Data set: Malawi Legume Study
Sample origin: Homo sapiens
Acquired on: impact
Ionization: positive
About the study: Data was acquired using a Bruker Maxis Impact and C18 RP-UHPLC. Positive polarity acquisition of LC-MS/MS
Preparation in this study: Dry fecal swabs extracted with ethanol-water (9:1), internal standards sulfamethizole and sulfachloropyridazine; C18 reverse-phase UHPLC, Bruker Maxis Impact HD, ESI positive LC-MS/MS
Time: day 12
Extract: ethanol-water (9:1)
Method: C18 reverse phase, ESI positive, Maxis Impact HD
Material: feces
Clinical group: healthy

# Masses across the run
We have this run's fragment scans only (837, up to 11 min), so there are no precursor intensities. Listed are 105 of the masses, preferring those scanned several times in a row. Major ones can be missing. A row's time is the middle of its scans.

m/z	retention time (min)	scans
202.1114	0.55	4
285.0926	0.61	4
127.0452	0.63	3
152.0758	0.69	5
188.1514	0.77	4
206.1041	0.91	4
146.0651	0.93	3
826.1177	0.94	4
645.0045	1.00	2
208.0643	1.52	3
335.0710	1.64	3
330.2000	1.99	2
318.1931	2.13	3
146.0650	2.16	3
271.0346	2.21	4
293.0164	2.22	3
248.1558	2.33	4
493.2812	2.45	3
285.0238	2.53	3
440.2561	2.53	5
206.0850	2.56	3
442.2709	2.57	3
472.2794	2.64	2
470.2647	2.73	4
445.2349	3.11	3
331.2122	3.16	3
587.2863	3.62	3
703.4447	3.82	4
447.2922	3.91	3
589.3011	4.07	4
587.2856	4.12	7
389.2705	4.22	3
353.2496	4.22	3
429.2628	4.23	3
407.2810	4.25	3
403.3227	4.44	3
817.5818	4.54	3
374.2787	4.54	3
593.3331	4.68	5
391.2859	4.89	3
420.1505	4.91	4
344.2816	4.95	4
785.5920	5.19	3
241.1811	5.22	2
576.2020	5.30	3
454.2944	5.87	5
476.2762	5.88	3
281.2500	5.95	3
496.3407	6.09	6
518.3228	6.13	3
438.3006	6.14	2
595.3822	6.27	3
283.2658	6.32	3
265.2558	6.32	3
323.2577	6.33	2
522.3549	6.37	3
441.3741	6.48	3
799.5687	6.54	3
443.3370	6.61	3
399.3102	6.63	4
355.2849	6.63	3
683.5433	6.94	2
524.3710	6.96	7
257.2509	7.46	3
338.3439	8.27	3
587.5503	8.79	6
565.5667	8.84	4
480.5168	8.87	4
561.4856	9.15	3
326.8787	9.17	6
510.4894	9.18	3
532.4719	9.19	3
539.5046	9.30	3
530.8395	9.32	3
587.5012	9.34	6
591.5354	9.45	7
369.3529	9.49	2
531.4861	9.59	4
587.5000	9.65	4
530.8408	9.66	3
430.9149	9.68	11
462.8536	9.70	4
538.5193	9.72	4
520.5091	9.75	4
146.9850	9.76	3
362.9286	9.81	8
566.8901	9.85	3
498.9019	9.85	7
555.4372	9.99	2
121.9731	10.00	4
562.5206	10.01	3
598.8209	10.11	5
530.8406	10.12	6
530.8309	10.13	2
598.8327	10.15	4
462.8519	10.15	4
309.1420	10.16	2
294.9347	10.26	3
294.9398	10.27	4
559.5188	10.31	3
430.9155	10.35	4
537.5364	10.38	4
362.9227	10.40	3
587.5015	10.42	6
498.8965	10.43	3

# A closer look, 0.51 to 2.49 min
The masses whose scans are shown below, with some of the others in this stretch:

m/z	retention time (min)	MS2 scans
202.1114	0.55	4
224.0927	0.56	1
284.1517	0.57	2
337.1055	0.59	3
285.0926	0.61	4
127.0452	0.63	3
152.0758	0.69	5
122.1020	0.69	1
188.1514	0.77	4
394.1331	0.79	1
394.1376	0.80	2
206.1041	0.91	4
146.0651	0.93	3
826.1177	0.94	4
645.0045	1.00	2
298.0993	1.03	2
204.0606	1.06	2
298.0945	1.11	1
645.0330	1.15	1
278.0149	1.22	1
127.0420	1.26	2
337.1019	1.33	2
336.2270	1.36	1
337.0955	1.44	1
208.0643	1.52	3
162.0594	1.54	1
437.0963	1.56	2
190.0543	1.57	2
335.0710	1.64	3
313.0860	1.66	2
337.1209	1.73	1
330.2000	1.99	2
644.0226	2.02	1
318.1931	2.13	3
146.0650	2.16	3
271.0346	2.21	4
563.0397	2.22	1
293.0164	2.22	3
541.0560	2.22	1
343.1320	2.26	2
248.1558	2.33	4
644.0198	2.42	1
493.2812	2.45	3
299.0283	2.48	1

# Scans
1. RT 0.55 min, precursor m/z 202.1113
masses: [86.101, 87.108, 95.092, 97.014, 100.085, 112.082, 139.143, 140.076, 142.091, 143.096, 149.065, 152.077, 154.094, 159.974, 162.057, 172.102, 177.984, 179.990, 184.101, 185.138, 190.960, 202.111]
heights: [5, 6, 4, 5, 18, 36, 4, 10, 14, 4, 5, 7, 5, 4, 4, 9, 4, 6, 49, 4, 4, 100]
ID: Losses from the precursor: H2O to 184.101, C2H4O2 to 142.091.

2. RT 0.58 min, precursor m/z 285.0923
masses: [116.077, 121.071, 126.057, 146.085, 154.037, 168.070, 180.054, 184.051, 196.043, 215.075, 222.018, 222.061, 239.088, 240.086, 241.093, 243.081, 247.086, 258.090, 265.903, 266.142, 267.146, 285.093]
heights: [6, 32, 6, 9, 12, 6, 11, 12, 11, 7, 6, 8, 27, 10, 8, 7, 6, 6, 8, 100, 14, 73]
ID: Ion formula probably C12H17N2O4S+. A better scan would help confirm this.

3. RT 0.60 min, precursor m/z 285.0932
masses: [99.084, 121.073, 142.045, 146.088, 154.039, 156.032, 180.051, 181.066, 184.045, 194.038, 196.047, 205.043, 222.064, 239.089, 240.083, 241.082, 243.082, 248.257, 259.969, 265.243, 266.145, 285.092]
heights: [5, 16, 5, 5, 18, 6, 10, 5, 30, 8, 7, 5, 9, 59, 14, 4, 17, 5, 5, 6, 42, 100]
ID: Losses from the precursor: C2H2O to 243.082, CH2O2 to 239.089.

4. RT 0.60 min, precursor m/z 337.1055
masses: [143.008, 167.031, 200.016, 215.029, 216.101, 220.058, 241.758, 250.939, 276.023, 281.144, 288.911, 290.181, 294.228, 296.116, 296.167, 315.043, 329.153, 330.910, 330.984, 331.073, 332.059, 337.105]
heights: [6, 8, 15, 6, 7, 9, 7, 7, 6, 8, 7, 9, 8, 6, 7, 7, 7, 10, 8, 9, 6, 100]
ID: Ion formula probably C18H18NaO5+. Another ion of the same compound would help confirm this.

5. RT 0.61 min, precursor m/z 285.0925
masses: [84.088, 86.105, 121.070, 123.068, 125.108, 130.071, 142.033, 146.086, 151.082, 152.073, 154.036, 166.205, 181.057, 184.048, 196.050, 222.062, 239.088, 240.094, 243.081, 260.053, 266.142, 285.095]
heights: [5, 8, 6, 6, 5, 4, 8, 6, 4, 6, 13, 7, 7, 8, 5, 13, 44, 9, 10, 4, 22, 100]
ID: Losses from the precursor: C2H2O to 243.081, CH2O2 to 239.088.

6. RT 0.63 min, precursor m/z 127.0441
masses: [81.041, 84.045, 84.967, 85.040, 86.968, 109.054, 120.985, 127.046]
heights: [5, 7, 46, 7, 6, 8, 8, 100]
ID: Not annotated.

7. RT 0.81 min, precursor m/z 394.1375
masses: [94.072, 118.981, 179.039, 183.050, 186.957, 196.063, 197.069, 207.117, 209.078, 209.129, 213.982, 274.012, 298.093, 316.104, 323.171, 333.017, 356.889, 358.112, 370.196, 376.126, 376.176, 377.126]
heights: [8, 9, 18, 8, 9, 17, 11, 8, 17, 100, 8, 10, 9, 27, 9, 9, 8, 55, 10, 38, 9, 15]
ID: Ion formula probably C15H24NO11+. A better scan would help confirm this. Some main peaks are unassigned, so the spectrum may be mixed.

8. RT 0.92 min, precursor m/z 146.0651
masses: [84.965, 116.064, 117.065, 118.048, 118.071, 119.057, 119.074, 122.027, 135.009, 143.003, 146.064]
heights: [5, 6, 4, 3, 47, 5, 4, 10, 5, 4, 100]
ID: Losses from the precursor: CO to 118.071.

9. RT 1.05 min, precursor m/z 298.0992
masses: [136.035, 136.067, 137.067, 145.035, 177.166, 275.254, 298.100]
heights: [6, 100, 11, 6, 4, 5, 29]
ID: [M+H]+ of C11H15N5O3S; best candidate, uncertain: 5'-methylthioadenosine, CSCC1OC(n2cnc3c(N)ncnc32)C(O)C1O. A better scan would help confirm this. Estimated probability 0.64.
Candidates for C11H15N5O3S [M+H]+, with the chance of each:
  5'-methylthioadenosine, CSCC1OC(n2cnc3c(N)ncnc32)C(O)C1O (64%)
  none of these (36%)

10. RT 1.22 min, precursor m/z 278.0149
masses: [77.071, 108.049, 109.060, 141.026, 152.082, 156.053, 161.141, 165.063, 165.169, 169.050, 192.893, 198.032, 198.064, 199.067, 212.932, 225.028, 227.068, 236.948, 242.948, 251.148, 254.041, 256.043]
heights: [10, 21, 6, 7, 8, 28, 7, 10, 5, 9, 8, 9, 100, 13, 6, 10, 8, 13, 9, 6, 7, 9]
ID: Unknown.

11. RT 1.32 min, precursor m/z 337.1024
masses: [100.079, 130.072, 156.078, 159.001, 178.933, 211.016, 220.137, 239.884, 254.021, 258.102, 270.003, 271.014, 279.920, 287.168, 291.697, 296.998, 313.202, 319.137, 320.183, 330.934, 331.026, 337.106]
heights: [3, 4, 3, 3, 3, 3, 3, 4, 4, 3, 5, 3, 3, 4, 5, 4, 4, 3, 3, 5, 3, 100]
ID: Ion formula probably C18H18NaO5+. Another ion of the same compound would help confirm this.

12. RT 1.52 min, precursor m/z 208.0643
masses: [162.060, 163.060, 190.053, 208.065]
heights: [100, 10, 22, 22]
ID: The ion is C7H14NO4S+. A better scan would help confirm this.

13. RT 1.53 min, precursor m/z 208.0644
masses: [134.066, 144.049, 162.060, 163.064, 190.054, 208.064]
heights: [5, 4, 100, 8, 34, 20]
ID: The ion is C7H14NO4S+. A better scan would help confirm this.

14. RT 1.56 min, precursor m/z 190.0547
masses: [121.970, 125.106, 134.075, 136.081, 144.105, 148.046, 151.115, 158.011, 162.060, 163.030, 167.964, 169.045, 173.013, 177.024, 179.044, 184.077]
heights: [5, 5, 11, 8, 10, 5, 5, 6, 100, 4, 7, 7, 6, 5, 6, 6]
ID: The ion is C7H12NO3S+. A better scan would help confirm this.

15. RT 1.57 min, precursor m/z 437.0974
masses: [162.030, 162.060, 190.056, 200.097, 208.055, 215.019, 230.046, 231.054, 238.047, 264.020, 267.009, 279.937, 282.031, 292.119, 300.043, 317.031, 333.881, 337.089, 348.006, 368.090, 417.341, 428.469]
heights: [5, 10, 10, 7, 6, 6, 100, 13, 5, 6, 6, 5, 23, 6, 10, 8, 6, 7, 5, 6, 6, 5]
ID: Ion formula probably C20H18N2NaO8+. A better scan would help confirm this. Estimated probability 0.80.
Peaks:
  238.047 C12H9NNaO3+
  230.046 C12H8NO4+
  215.019 C8H7O7+

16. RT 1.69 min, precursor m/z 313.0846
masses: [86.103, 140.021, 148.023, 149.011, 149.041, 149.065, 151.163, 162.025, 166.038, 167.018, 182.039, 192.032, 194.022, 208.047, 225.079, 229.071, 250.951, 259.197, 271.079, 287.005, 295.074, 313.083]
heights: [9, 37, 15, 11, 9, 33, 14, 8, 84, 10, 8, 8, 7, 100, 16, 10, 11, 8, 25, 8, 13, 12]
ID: [M+H]+ of C13H16N2O5S; best candidate, uncertain: Acetaminophen mercapturate, CC(=O)Nc1ccc(O)c(SCC(NC(C)=O)C(=O)O)c1. A better scan would help confirm this. Estimated probability 0.64.
Peaks:
  313.083 precursor
  295.074 C13H15N2O4S+ (H2O lost)
  192.032 C6H10NO4S+
  149.041 C9H9S+
  148.023 C4H6NO5+
Candidates for C13H16N2O5S [M+H]+, with the chance of each:
  Acetaminophen mercapturate, CC(=O)Nc1ccc(O)c(SCC(NC(C)=O)C(=O)O)c1 (64%)
  none of these (36%)

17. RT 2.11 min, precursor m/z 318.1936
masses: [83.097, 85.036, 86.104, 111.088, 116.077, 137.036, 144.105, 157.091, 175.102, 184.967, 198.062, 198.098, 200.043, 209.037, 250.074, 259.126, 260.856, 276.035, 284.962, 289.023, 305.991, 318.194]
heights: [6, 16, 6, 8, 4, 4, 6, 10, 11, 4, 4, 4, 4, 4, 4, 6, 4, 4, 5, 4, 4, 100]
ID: Ion formula probably C15H28NO6+. A better scan would help confirm this.

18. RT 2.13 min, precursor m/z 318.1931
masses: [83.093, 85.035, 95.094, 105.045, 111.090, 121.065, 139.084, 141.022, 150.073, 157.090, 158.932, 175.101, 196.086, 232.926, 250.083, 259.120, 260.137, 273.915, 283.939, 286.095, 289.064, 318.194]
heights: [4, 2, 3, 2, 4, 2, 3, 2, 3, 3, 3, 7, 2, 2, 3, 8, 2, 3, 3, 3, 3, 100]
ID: The ion is C15H28NO6+. A better scan would help confirm this.

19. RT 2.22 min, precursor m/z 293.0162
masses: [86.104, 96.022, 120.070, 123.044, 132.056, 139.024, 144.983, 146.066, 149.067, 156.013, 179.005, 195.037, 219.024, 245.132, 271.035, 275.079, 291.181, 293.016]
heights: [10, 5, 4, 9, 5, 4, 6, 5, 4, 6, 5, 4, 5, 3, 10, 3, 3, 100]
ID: Ion formula probably C9H10N4NaO2S2+. A better scan would help confirm this.

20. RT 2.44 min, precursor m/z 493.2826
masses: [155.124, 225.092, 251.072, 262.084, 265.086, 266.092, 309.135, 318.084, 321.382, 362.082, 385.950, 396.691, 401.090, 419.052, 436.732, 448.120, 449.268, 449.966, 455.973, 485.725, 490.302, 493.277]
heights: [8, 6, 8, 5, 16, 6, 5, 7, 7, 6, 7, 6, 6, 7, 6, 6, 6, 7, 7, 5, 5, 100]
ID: The ion is C28H37N4O4+. A better scan would help confirm this.

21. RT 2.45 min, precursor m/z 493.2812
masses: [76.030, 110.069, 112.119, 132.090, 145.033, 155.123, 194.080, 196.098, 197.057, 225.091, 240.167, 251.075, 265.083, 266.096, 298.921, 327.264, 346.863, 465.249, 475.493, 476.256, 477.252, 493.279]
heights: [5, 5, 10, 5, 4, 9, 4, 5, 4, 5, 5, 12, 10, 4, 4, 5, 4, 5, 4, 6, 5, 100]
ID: The ion is C28H37N4O4+. A better scan would help confirm this.

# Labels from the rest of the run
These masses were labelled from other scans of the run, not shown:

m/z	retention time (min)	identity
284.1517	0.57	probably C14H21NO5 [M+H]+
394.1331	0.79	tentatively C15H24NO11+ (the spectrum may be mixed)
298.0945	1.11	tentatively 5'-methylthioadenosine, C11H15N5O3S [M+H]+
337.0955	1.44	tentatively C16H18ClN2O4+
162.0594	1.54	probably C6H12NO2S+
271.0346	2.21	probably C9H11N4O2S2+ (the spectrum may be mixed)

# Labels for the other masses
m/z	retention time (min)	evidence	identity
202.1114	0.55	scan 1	unlabelled
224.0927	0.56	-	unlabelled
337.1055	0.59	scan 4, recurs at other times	tentatively C18H18NaO5+ (perhaps background, or a peak's tail)
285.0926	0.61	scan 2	tentatively C12H17N2O4S+
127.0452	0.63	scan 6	unlabelled
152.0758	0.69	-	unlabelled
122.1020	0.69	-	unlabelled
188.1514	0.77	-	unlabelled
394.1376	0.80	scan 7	tentatively C15H24NO11+ (the spectrum may be mixed)
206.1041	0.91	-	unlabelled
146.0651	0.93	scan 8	unlabelled
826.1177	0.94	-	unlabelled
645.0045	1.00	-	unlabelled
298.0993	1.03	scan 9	tentatively 5'-methylthioadenosine, C11H15N5O3S [M+H]+
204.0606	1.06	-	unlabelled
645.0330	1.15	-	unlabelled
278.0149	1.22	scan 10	unlabelled
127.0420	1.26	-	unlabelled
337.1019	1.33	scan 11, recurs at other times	tentatively C18H18NaO5+ (perhaps background, or a peak's tail)
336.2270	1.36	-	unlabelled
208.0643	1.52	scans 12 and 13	probably C7H14NO4S+
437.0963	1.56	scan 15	tentatively C20H18N2NaO8+
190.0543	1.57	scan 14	probably C7H12NO3S+
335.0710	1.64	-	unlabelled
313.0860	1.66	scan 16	tentatively Acetaminophen mercapturate, C13H16N2O5S [M+H]+
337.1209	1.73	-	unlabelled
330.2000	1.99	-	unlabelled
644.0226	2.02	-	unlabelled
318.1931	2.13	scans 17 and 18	tentatively C15H28NO6+
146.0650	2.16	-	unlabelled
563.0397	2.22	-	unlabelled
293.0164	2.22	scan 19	tentatively C9H10N4NaO2S2+
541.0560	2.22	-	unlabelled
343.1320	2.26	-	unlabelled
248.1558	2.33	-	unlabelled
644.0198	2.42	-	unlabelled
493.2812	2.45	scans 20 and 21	probably C28H37N4O4+
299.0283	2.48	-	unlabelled